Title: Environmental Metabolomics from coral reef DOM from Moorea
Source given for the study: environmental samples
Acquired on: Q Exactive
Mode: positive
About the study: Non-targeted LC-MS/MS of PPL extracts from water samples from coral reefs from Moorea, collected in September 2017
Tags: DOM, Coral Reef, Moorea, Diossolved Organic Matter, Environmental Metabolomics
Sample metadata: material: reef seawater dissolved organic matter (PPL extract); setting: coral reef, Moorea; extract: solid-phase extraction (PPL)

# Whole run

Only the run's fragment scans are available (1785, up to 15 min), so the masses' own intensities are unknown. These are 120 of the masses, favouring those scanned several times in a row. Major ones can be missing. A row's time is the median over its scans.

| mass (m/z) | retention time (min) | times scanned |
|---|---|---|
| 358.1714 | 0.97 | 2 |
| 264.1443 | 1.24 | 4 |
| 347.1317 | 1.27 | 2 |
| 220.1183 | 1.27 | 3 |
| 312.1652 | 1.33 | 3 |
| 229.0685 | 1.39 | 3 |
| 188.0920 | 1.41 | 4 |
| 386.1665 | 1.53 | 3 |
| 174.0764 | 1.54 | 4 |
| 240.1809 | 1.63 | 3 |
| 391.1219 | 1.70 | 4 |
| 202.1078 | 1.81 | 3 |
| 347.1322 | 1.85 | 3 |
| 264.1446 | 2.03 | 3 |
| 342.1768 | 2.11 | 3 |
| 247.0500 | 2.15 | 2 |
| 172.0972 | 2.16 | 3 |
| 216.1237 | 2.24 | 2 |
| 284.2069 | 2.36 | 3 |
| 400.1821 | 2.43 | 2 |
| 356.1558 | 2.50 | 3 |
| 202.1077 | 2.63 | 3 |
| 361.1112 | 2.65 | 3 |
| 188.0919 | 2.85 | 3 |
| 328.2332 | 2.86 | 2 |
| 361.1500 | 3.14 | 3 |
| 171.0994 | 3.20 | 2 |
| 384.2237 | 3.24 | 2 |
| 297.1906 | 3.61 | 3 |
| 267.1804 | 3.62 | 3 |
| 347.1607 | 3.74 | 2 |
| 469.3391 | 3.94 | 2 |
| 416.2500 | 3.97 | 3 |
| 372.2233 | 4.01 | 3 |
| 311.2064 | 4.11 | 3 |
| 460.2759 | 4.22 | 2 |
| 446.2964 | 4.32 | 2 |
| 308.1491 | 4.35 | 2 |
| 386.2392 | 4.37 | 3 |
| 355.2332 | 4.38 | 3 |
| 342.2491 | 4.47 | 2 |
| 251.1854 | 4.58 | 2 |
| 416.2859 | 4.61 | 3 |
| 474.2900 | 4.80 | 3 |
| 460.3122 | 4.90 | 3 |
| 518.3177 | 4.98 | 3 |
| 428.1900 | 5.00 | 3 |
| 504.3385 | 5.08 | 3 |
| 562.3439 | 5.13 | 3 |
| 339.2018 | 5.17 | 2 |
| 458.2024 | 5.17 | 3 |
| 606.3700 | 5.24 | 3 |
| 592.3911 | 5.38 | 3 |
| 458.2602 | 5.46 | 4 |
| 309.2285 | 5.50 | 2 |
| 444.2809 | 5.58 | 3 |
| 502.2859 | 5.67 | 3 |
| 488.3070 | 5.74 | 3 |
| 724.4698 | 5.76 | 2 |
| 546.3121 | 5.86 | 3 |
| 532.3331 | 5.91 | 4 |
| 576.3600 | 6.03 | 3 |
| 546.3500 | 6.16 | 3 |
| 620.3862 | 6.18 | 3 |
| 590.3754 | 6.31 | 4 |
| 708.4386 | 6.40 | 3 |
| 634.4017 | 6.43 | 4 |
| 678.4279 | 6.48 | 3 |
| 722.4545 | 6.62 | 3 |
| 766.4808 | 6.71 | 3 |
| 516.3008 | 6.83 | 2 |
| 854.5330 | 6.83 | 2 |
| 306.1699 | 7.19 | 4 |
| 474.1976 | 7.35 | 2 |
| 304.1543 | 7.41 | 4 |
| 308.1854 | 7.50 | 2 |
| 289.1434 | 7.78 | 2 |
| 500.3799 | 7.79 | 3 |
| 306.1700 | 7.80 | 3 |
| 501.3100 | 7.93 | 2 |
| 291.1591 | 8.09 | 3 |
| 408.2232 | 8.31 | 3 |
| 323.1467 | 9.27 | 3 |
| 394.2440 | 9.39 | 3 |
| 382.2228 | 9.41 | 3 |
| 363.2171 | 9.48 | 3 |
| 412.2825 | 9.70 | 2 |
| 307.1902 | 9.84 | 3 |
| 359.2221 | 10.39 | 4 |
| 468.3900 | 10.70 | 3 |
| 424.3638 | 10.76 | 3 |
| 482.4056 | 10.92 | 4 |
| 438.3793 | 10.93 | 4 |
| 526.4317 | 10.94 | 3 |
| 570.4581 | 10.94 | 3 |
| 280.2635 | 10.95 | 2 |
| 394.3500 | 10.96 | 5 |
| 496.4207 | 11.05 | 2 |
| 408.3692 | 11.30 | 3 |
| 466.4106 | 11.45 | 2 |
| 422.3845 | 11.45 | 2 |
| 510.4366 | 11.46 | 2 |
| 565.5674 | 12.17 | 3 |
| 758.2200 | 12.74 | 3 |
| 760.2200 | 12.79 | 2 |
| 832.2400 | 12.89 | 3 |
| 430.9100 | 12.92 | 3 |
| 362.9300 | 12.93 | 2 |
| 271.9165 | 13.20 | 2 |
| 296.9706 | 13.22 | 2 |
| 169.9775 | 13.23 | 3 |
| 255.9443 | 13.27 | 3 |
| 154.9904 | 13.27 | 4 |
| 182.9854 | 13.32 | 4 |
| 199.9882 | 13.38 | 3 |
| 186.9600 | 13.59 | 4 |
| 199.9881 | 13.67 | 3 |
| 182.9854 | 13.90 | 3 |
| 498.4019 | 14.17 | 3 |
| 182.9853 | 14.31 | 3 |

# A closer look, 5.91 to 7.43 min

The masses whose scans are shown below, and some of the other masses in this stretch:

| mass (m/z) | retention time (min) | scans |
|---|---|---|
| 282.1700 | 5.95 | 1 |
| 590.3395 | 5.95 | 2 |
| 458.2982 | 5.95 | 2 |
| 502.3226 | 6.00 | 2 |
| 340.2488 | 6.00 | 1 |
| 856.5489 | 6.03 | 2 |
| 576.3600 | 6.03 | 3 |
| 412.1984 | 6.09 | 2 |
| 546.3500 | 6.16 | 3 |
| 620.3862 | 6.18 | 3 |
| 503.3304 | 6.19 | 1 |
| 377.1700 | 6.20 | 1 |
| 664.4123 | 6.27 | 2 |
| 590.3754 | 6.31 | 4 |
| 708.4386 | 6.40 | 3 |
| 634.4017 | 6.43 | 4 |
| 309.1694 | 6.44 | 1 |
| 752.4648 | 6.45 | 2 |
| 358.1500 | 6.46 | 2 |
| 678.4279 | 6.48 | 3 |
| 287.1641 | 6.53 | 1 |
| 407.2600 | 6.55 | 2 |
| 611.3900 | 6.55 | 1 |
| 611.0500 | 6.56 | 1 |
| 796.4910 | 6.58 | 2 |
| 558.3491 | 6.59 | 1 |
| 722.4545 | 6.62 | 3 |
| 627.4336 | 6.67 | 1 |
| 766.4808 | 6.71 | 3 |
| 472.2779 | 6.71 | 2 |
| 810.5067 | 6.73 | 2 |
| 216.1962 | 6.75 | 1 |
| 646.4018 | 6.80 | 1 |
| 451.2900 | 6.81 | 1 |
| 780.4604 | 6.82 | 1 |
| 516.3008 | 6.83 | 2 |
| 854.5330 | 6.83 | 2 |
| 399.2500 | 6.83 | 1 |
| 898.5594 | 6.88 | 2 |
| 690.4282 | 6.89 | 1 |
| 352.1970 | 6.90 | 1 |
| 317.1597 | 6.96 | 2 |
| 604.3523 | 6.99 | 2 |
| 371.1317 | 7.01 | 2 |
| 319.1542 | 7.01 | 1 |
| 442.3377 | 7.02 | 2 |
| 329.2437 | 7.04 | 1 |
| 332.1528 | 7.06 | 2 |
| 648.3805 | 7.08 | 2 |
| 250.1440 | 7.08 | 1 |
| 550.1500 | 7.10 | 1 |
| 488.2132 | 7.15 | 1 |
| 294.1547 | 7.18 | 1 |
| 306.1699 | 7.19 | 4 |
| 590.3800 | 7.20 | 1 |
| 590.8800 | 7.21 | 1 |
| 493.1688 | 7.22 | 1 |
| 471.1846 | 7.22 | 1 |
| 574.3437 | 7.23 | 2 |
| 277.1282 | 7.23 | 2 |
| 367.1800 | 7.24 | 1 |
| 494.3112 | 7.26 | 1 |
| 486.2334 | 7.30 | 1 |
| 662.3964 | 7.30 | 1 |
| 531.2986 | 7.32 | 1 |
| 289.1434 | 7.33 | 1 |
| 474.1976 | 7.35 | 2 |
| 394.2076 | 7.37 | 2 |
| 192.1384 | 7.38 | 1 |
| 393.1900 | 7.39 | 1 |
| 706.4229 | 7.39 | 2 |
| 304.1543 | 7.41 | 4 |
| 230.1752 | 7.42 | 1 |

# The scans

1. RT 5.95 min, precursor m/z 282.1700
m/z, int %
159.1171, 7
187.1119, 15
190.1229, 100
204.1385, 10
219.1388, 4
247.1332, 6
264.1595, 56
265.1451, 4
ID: Likely formula C15H23NO4 ([M+H]+, ion C15H24NO4+).
Assigned peaks: 159.1171 = C12H15+ loss of C3H9NO4 | 187.1119 = C13H15O+ | 190.1229 = C12H16NO+ loss of C3H8O3 | 204.1385 = C13H18NO+ loss of C2H6O3 | 247.1332 = C15H19O3+ loss of H2O + NH3 | 264.1595 = C15H22NO3+ loss of H2O

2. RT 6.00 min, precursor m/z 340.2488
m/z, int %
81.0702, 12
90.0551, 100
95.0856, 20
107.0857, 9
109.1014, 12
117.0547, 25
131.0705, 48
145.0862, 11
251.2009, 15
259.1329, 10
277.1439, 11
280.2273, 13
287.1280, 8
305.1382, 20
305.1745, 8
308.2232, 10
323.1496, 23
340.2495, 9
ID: Ion formula C19H34NO4+; adduct and structure open.
Assigned peaks: 81.0702 = C6H9+ | 90.0551 = C3H8NO2+ | 95.0856 = C7H11+ | 107.0857 = C8H11+ | 109.1014 = C8H13+ | 117.0547 = C5H9O3+ | 131.0705 = C6H11O3+ | 145.0862 = C7H13O3+ loss of C12H21NO | 251.2009 = C16H27O2+ loss of C3H7NO2 | 280.2273 = C17H30NO2+ loss of C2H4O2 | 308.2232 = C18H30NO3+ loss of CH4O | 340.2495 = C19H34NO4+ (precursor)

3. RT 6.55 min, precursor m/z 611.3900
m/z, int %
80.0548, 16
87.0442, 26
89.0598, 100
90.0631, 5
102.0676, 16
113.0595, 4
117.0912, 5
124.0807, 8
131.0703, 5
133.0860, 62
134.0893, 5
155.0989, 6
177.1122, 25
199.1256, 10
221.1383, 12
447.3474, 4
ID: Low-mass fragments fit 133.0860 C6H13O3+, 131.0703 C6H11O3+, 89.0598 C4H9O2+, 87.0442 C4H7O2+. Possible markers: 133.0860 (polyethylene glycol unit), 89.0598 (polyethylene glycol unit). No formula scored well. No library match.

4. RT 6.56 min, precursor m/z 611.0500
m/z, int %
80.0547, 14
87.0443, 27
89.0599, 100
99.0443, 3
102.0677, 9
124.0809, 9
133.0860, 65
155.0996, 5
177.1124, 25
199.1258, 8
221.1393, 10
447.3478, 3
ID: Low-mass fragments fit 133.0860 C6H13O3+, 89.0599 C4H9O2+, 87.0443 C4H7O2+. Possible markers: 133.0860 (polyethylene glycol unit), 89.0599 (polyethylene glycol unit). No formula scored well. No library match.

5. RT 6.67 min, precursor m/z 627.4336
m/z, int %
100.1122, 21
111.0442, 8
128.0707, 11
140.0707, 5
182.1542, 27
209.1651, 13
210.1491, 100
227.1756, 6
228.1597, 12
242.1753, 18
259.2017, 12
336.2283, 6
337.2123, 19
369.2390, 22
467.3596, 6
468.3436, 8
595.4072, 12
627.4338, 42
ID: Likely formula C32H58N4O8 ([M+H]+, ion C32H59N4O8+). Likely class: Fatty Acyls.
Assigned peaks: 100.1122 = C6H14N+ | 111.0442 = C6H7O2+ | 128.0707 = C6H10NO2+ | 140.0707 = C7H10NO2+ | 182.1542 = C11H20NO+ | 209.1651 = C12H21N2O+ | 210.1491 = C12H20NO2+ | 227.1756 = C12H23N2O2+ | 228.1597 = C12H22NO3+ | 242.1753 = C13H24NO3+ | 259.2017 = C13H27N2O3+ | 336.2283 = C18H30N3O3+ | 337.2123 = C18H29N2O4+ | 369.2390 = C19H33N2O5+ | 468.3436 = C25H46N3O5+ loss of C7H13NO3 | 595.4072 = C31H55N4O7+ loss of CH4O | 627.4338 = C32H59N4O8+ (precursor)

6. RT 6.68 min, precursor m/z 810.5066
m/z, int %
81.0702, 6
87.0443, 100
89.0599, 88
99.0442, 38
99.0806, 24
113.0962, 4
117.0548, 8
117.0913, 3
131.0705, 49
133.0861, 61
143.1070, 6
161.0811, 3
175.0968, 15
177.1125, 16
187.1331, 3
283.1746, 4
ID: Likely formula C36H72O18 ([M+NH4]+, ion C36H76NO18+).
Assigned peaks: 81.0702 = C6H9+ | 87.0443 = C4H7O2+ | 89.0599 = C4H9O2+ | 99.0442 = C5H7O2+ | 99.0806 = C6H11O+ | 113.0962 = C7H13O+ | 117.0548 = C5H9O3+ | 131.0705 = C6H11O3+ | 133.0861 = C6H13O3+ | 143.1070 = C8H15O2+ | 175.0968 = C8H15O4+ | 177.1125 = C8H17O4+

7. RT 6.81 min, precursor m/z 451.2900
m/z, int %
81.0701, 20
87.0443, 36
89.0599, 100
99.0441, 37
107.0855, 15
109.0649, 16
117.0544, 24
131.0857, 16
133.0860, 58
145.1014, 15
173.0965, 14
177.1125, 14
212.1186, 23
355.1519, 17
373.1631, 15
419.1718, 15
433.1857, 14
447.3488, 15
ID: Low-mass fragments fit 145.1014 C11H13+, 133.0860 C6H13O3+, 131.0857 C10H11+, 117.0544 C5H9O3+, 109.0649 C7H9O+, 107.0855 C8H11+, 99.0441 C5H7O2+, 89.0599 C4H9O2+, 87.0443 C4H7O2+, 81.0701 C6H9+. Possible markers: 133.0860 (polyethylene glycol unit), 89.0599 (polyethylene glycol unit). Formula candidates: C22H43O9+, score 0.31. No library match.

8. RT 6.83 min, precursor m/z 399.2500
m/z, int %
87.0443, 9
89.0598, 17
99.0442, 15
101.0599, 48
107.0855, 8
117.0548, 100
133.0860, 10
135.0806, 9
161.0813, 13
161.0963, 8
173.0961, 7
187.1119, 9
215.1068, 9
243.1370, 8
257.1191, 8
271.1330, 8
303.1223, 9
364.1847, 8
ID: Low-mass fragments fit 161.0813 C7H13O4+, 135.0806 C9H11O+, 133.0860 C6H13O3+, 117.0548 C5H9O3+, 107.0855 C8H11+, 101.0599 C5H9O2+, 99.0442 C5H7O2+, 89.0598 C4H9O2+, 87.0443 C4H7O2+. Possible markers: 89.0598 (polyethylene glycol unit). Formula candidates: C20H35N2O6+, score 0.14. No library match.

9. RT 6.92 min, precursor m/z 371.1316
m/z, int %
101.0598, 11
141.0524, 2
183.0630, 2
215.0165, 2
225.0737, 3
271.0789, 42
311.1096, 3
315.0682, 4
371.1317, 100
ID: Likely formula C15H24O9 ([M+Na]+, ion C15H24NaO9+). Likely class: Carboxylic acids and derivatives.
Assigned peaks: 101.0598 = C5H9O2+ | 141.0524 = C5H10NaO3+ | 183.0630 = C7H12NaO4+ loss of C8H12O5 | 215.0165 = C6H8NaO7+ loss of C9H16O2 | 225.0737 = C9H14NaO5+ loss of C6H10O4 | 271.0789 = C10H16NaO7+ loss of C5H8O2 | 311.1096 = C13H20NaO7+ loss of C2H4O2 | 315.0682 = C11H16NaO9+ loss of C4H8 | 371.1317 = C15H24NaO9+ (precursor)

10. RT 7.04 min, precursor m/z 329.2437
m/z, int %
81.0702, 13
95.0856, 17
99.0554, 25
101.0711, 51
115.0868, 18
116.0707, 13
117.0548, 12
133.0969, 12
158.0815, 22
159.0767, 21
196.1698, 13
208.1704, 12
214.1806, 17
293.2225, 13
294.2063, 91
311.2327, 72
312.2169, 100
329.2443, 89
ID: Ion formula C17H33N2O4+; adduct and structure open. Likely class: Carboxylic acids and derivatives.
Assigned peaks: 81.0702 = C6H9+ | 95.0856 = C7H11+ | 99.0554 = C4H7N2O+ | 101.0711 = C4H9N2O+ | 115.0868 = C5H11N2O+ | 116.0707 = C5H10NO2+ | 117.0548 = C5H9O3+ | 133.0969 = C5H13N2O2+ loss of C12H20O2 | 158.0815 = C7H12NO3+ loss of C10H21NO | 159.0767 = C6H11N2O3+ loss of C11H22O | 196.1698 = C12H22NO+ loss of C5H11NO3 | 208.1704 = C13H22NO+ loss of C4H11NO3 | 214.1806 = C12H24NO2+ loss of C5H9NO2 | 293.2225 = C17H29N2O2+ loss of 2 H2O | 294.2063 = C17H28NO3+ loss of H2O + NH3 | 311.2327 = C17H31N2O3+ loss of H2O | 312.2169 = C17H30NO4+ loss of NH3 | 329.2443 = C17H33N2O4+ (precursor)

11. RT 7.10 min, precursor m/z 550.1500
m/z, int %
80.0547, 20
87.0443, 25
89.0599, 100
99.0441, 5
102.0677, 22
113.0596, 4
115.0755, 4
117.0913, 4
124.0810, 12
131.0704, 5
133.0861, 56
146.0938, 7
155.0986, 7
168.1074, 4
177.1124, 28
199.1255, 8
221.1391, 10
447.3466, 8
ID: Low-mass fragments fit 133.0861 C6H13O3+, 131.0704 C6H11O3+, 89.0599 C4H9O2+, 87.0443 C4H7O2+. Possible markers: 133.0861 (polyethylene glycol unit), 89.0599 (polyethylene glycol unit). No formula scored well. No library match.

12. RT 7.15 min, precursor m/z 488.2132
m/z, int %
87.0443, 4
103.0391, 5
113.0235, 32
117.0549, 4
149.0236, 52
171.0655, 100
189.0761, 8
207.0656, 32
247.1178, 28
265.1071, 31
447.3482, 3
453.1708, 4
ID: Likely formula C22H30O11 ([M+NH4]+, ion C22H34NO11+). Likely class: Carboxylic acids and derivatives.
Assigned peaks: 103.0391 = C4H7O3+ | 113.0235 = C5H5O3+ | 117.0549 = C5H9O3+ | 149.0236 = C8H5O3+ | 171.0655 = C8H11O4+ | 189.0761 = C8H13O5+ | 207.0656 = C11H11O4+ | 247.1178 = C11H19O6+ | 265.1071 = C14H17O5+

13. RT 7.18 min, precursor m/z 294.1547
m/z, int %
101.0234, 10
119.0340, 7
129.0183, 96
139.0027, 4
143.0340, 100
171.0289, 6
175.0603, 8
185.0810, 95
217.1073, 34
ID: [M+NH4]+ of C12H20O7; best candidate, uncertain: CCCCOC(=O)CC(O)(CC(=O)OC)C(=O)OC. Likely class: Carboxylic acids and derivatives.
Candidates for C12H20O7 [M+NH4]+, with the chance of each: 0.64 CCCCOC(=O)CC(O)(CC(=O)OC)C(=O)OC | 0.36 other
Assigned peaks: 101.0234 = C4H5O3+ loss of C8H19NO4 | 119.0340 = C4H7O4+ loss of C8H17NO3 | 129.0183 = C5H5O4+ | 143.0340 = C6H7O4+ | 175.0603 = C7H11O5+ loss of C5H13NO2 | 185.0810 = C9H13O4+ | 217.1073 = C10H17O5+ loss of C2H7NO2

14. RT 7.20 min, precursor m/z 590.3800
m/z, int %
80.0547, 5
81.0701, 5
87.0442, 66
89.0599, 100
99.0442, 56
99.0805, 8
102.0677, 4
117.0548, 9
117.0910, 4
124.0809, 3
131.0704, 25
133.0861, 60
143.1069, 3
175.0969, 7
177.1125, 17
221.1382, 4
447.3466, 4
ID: Low-mass fragments fit 133.0861 C6H13O3+, 131.0704 C6H11O3+, 117.0548 C5H9O3+, 99.0805 C6H11O+, 99.0442 C5H7O2+, 89.0599 C4H9O2+, 87.0442 C4H7O2+. Possible markers: 133.0861 (polyethylene glycol unit), 89.0599 (polyethylene glycol unit). No formula scored well. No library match.

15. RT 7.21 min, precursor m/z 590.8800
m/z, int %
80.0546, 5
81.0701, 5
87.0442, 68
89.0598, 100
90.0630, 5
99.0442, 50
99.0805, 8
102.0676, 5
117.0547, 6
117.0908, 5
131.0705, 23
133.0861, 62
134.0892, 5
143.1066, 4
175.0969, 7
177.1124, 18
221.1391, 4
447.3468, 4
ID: Low-mass fragments fit 133.0861 C6H13O3+, 131.0705 C6H11O3+, 117.0547 C5H9O3+, 99.0805 C6H11O+, 99.0442 C5H7O2+, 89.0598 C4H9O2+, 87.0442 C4H7O2+. Possible markers: 133.0861 (polyethylene glycol unit), 89.0598 (polyethylene glycol unit). No formula scored well. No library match.

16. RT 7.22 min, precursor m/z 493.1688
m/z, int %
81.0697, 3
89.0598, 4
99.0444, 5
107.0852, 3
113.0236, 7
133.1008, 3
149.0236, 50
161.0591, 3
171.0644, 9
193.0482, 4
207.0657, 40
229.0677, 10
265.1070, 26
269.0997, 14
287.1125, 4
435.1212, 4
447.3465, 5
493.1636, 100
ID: Comes out with scan 12, and together they fit one molecule, C22H30O11, as [M+NH4]+ there and [M+Na]+ here. From this scan alone: Low-mass fragments fit 113.0236 C5H5O3+, 107.0852 C8H11+, 99.0444 C5H7O2+, 89.0598 C4H9O2+, 81.0697 C6H9+. No formula scored well. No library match.

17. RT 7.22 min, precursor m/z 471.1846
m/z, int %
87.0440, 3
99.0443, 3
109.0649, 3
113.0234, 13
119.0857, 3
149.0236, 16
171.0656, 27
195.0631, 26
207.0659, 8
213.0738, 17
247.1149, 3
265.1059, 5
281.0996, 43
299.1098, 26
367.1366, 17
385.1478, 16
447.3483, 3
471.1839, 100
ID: Likely CC(O)CC(=O)OC(C)CC(=O)OC(C)CC(=O)OC(C)CC(=O)OC(C)CC(=O)O (C20H32O11, [M+Na]+). Likely class: Carboxylic acids and derivatives.
Candidates for C20H32O11 [M+Na]+, with the chance of each: 0.71 CC(O)CC(=O)OC(C)CC(=O)OC(C)CC(=O)OC(C)CC(=O)OC(C)CC(=O)O | 0.29 other
Assigned peaks: 87.0440 = C4H7O2+ | 99.0443 = C5H7O2+ | 109.0649 = C7H9O+ | 113.0234 = C5H5O3+ | 119.0857 = C9H11+ | 149.0236 = C8H5O3+ | 171.0656 = C8H11O4+ | 195.0631 = C8H12NaO4+ | 207.0659 = C11H11O4+ | 213.0738 = C8H14NaO5+ | 247.1149 = C9H20NaO6+ | 265.1059 = C12H18NaO5+ | 281.0996 = C12H18NaO6+ loss of C8H14O5 | 299.1098 = C12H20NaO7+ loss of C8H12O4 | 367.1366 = C16H24NaO8+ loss of C4H8O3 | 385.1478 = C16H26NaO9+ loss of C4H6O2 | 471.1839 = C20H32NaO11+ (precursor)

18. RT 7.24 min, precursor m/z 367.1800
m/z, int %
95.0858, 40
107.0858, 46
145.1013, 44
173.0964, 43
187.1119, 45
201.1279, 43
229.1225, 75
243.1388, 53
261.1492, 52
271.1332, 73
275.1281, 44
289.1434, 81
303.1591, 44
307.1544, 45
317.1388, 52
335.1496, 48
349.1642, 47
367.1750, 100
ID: Probably not a sample metabolite as such: calcium adduct ion, CaC18H31O5+.

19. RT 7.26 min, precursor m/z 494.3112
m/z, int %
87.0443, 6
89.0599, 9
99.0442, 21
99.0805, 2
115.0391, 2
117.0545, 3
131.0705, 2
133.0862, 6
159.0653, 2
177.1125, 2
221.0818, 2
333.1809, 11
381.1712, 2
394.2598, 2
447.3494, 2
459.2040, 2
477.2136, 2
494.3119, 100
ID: Best ion formula, uncertain: C27H44NO7+. This scan alone may not settle the call.
Assigned peaks: 87.0443 = C4H7O2+ | 99.0442 = C5H7O2+ | 99.0805 = C6H11O+ | 115.0391 = C5H7O3+ | 117.0545 = C5H9O3+ | 131.0705 = C6H11O3+ | 159.0653 = C7H11O4+ | 221.0818 = C12H13O4+ | 394.2598 = C22H36NO5+ loss of C5H8O2 | 494.3119 = C27H44NO7+ (precursor)

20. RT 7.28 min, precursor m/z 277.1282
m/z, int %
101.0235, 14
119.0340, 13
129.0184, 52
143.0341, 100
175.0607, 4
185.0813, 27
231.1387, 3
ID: Elutes with scan 13, and the two masses fit one molecule, C12H20O7, as [M+NH4]+ there and [M+H]+ here. So this ion is probably C12H21O7+.
Candidates for C12H20O7 [M+H]+, with the chance of each: 0.50 CCCCOC(=O)CC(O)(CC(=O)OC)C(=O)OC | 0.50 other
Assigned peaks: 101.0235 = C4H5O3+ loss of C8H16O4 | 119.0340 = C4H7O4+ loss of C8H14O3 | 129.0184 = C5H5O4+ loss of C7H16O3 | 143.0341 = C6H7O4+ loss of C6H14O3 | 175.0607 = C7H11O5+ loss of C5H10O2 | 185.0813 = C9H13O4+ loss of C3H8O3

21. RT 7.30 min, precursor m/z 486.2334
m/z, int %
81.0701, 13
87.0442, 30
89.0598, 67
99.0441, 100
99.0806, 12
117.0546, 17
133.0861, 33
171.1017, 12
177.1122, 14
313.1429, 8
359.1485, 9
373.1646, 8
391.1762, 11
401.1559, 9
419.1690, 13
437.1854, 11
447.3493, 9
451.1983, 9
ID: Likely formula C23H32O10 ([M+NH4]+, ion C23H36NO10+).
Assigned peaks: 81.0701 = C6H9+ | 87.0442 = C4H7O2+ | 89.0598 = C4H9O2+ | 99.0441 = C5H7O2+ | 99.0806 = C6H11O+ | 117.0546 = C5H9O3+ | 133.0861 = C6H13O3+ | 171.1017 = C9H15O3+ | 177.1122 = C8H17O4+ | 359.1485 = C20H23O6+ | 373.1646 = C21H25O6+ | 391.1762 = C21H27O7+

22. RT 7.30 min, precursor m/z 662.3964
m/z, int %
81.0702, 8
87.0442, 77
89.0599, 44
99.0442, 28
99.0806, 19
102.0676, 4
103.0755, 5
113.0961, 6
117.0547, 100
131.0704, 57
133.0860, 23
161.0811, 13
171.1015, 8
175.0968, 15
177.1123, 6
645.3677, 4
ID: Likely formula C29H56O15 ([M+NH4]+, ion C29H60NO15+). This scan alone may not settle the call.
Candidates for C29H56O15 [M+NH4]+, with the chance of each: 0.33 C=COCCOCCOCCOCCOCCOCCOCCOCCOCCOCCOCCOCCOCC(=O)OC | 0.11 C=COCCOCCOCCOCCOCCOCCOCCOCCOCCOCCOCCOCCOCCC(=O)O | 0.56 other
Assigned peaks: 81.0702 = C6H9+ | 87.0442 = C4H7O2+ | 89.0599 = C4H9O2+ | 99.0442 = C5H7O2+ | 99.0806 = C6H11O+ | 103.0755 = C5H11O2+ | 113.0961 = C7H13O+ | 117.0547 = C5H9O3+ | 131.0704 = C6H11O3+ | 133.0860 = C6H13O3+ | 161.0811 = C7H13O4+ | 171.1015 = C9H15O3+ | 175.0968 = C8H15O4+ | 177.1123 = C8H17O4+

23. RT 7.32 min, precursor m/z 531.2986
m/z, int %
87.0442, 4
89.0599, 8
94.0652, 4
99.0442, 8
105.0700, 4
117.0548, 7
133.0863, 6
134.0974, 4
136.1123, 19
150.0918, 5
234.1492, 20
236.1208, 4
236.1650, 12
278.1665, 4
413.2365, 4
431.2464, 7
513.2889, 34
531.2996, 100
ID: Losses from the precursor: H2O to 513.2889. Low-mass fragments fit 150.0918 C9H12NO+, 136.1123 C9H14N+, 133.0863 C6H13O3+, 117.0548 C5H9O3+, 105.0700 C8H9+, 99.0442 C5H7O2+, 94.0652 C6H8N+, 89.0599 C4H9O2+, 87.0442 C4H7O2+. Possible markers: 133.0863 (polyethylene glycol unit), 89.0599 (polyethylene glycol unit). No formula scored well. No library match.

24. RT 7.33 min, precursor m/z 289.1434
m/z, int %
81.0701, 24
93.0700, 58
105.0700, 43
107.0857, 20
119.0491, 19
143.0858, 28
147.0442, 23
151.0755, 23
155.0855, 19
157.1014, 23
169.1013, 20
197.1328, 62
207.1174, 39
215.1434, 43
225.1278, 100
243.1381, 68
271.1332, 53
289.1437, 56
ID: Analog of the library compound (CC1C(=O)OC2C3=C(CO)C(=O)C=CC3(C)CCC12); mass difference +26.0157, +C2H2. Ion C17H21O4+, neutral C17H20O4. The scaffold is a hypothesis.
Assigned peaks: 81.0701 = C6H9+ | 93.0700 = C7H9+ loss of C10H12O4 | 105.0700 = C8H9+ loss of C9H12O4 | 107.0857 = C8H11+ loss of C9H10O4 | 119.0491 = C8H7O+ loss of C9H14O3 | 143.0858 = C11H11+ loss of C6H10O4 | 155.0855 = C12H11+ loss of C5H10O4 | 157.1014 = C12H13+ loss of C5H8O4 | 169.1013 = C13H13+ loss of C4H8O4 | 197.1328 = C15H17+ loss of C2H4O4 | 207.1174 = C16H15+ | 215.1434 = C15H19O+ loss of C2H2O3 | 225.1278 = C16H17O+ loss of CH2O2 + H2O | 243.1381 = C16H19O2+ loss of CH2O2 | 271.1332 = C17H19O3+ loss of H2O | 289.1437 = C17H21O4+ (precursor)

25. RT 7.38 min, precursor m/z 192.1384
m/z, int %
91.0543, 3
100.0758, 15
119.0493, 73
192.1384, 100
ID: [M+H]+ of C12H17NO; best candidate, uncertain: DEET, CCN(CC)C(=O)c1cccc(C)c1. Likely class: Benzene and substituted derivatives.
Candidates for C12H17NO [M+H]+, with the chance of each: 0.52 DEET, CCN(CC)C(=O)c1cccc(C)c1 | 0.48 other
Assigned peaks: 91.0543 = C7H7+ loss of C5H11NO | 100.0758 = C5H10NO+ loss of C7H8 | 119.0493 = C8H7O+ loss of C4H11N | 192.1384 = C12H18NO+ (precursor)

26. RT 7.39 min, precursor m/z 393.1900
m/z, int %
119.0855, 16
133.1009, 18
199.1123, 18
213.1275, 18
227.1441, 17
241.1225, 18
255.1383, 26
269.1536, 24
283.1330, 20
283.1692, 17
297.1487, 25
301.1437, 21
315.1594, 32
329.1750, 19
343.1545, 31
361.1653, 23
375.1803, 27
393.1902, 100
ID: Likely formula C21H28O7 ([M+H]+, ion C21H29O7+).
Assigned peaks: 119.0855 = C9H11+ | 133.1009 = C10H13+ | 199.1123 = C14H15O+ loss of C7H14O6 | 213.1275 = C15H17O+ loss of C6H12O6 | 227.1441 = C16H19O+ loss of C5H10O6 | 241.1225 = C16H17O2+ loss of C5H12O5 | 255.1383 = C17H19O2+ loss of C4H10O5 | 269.1536 = C18H21O2+ loss of C3H8O5 | 283.1330 = C18H19O3+ | 283.1692 = C19H23O2+ loss of C2H6O5 | 297.1487 = C19H21O3+ | 301.1437 = C18H21O4+ loss of C3H8O3 | 315.1594 = C19H23O4+ loss of C2H6O3 | 329.1750 = C20H25O4+ loss of CH2O2 + H2O | 343.1545 = C20H23O5+ | 361.1653 = C20H25O6+ loss of CH4O | 375.1803 = C21H27O6+ loss of H2O | 393.1902 = C21H29O7+ (precursor)

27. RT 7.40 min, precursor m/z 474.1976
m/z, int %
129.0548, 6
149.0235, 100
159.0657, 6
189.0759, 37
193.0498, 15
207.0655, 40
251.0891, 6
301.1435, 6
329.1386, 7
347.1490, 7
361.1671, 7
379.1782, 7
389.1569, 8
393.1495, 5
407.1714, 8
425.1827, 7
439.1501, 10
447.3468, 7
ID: Best ion formula, uncertain: C21H32NO11+.
Assigned peaks: 129.0548 = C6H9O3+ | 149.0235 = C8H5O3+ | 159.0657 = C7H11O4+ | 189.0759 = C8H13O5+ | 193.0498 = C10H9O4+ | 207.0655 = C11H11O4+ | 301.1435 = C18H21O4+ | 329.1386 = C19H21O5+ | 347.1490 = C19H23O6+

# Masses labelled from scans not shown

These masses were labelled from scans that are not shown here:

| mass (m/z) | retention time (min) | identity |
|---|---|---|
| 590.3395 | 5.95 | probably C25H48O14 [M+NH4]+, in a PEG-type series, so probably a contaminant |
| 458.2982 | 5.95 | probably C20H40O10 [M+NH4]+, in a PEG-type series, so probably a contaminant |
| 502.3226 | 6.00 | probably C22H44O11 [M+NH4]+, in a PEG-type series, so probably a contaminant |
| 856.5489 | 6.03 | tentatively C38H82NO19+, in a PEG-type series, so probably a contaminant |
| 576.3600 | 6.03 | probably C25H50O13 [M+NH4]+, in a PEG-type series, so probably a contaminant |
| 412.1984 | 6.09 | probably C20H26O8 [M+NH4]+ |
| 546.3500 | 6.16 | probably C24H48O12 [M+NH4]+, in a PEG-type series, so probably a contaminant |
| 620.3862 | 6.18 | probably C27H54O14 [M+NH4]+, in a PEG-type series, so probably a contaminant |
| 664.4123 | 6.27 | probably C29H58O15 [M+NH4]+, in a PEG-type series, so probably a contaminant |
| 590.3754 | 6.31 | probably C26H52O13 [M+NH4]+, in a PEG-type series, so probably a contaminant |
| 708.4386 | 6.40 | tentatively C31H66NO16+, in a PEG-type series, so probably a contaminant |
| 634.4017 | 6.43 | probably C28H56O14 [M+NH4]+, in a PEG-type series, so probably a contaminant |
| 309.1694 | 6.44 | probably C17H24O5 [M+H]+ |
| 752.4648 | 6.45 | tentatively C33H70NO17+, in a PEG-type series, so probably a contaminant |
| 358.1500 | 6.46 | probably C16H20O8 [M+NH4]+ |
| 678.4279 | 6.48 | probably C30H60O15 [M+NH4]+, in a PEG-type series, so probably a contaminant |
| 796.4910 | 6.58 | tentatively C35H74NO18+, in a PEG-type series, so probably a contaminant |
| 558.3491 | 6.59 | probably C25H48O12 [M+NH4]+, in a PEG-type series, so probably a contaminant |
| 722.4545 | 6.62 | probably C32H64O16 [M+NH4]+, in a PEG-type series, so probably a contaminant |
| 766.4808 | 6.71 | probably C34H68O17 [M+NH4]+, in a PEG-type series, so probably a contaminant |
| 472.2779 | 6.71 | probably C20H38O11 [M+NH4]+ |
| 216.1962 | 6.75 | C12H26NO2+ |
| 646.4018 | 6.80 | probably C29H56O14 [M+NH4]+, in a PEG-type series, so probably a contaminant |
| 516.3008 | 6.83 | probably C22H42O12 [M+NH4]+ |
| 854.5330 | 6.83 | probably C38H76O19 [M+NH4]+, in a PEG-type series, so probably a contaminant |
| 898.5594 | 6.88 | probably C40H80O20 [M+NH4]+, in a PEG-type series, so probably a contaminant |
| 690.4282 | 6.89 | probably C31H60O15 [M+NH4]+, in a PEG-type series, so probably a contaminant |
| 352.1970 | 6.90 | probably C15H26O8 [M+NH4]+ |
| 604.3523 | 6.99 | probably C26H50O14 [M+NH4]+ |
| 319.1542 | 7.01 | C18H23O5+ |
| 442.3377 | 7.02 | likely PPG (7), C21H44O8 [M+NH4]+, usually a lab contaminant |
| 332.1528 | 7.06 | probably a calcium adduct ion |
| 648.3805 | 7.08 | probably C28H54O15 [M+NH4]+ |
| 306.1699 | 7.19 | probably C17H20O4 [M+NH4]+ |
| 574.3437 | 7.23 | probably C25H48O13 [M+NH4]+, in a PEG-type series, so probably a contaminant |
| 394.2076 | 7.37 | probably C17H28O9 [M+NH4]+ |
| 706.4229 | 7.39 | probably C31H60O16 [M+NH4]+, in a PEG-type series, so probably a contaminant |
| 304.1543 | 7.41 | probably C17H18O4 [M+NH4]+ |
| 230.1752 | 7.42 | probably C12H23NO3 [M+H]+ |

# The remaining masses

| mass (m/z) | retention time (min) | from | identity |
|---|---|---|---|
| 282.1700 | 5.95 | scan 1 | probably C15H23NO4 [M+H]+ |
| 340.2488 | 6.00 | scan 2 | C19H34NO4+ |
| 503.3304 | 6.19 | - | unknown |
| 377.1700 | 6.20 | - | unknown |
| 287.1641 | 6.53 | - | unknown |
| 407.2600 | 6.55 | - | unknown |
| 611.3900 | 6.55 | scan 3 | unknown |
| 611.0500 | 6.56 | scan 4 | unknown |
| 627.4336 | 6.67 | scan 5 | probably C32H58N4O8 [M+H]+ |
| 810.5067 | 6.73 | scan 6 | probably C36H72O18 [M+NH4]+, in a PEG-type series, so probably a contaminant |
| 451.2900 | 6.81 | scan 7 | unknown |
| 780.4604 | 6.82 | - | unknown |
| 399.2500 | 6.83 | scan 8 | unknown |
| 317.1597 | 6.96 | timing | probably [M+H-H2O]+ of the molecule that gives 352.1970 (C15H26O8) |
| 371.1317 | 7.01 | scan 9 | probably C15H24O9 [M+Na]+ |
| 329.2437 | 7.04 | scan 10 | C17H33N2O4+ |
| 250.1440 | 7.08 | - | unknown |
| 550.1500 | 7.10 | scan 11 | unknown |
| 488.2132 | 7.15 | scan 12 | probably C22H30O11 [M+NH4]+ |
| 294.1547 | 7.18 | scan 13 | tentatively CCCCOC(=O)CC(O)(CC(=O)OC)C(=O)OC, C12H20O7 [M+NH4]+, usually a lab contaminant |
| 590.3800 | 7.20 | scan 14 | unknown |
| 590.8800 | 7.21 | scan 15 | unknown |
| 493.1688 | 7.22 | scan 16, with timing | probably [M+Na]+ of the molecule that gives 488.2132 (C22H30O11) |
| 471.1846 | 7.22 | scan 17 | likely CC(O)CC(=O)OC(C)CC(=O)OC(C)CC(=O)OC(C)CC(=O)OC(C)CC(=O)O, C20H32O11 [M+Na]+ |
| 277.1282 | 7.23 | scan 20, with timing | probably [M+H]+ of the molecule that gives 294.1547 (tentatively CCCCOC(=O)CC(O)(CC(=O)OC)C(=O)OC), usually a lab contaminant |
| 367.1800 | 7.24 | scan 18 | probably a calcium adduct ion |
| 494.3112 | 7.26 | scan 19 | tentatively C27H44NO7+ |
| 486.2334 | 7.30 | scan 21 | probably C23H32O10 [M+NH4]+ |
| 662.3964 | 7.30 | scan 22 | probably C29H56O15 [M+NH4]+, in a PEG-type series, so probably a contaminant |
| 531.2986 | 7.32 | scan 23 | unknown |
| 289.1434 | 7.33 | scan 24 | C17H21O4+ |
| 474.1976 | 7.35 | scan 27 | tentatively C21H32NO11+ |
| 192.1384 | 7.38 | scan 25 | tentatively DEET, C12H17NO [M+H]+ |
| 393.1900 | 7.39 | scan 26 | probably C21H28O7 [M+H]+ |

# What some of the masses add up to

- At 6.90 min, 2 masses probably come from one molecule, C15H26O8: 352.1970 [M+NH4]+ and 317.1597 [M+H-H2O]+.
- At 7.15 min, 2 masses probably come from one molecule, C22H30O11: 488.2132 [M+NH4]+ and 493.1688 [M+Na]+.
- At 7.18 min, 2 masses probably come from one molecule, tentatively CCCCOC(=O)CC(O)(CC(=O)OC)C(=O)OC (C12H20O7), usually a lab contaminant: 294.1547 [M+NH4]+ and 277.1282 [M+H]+.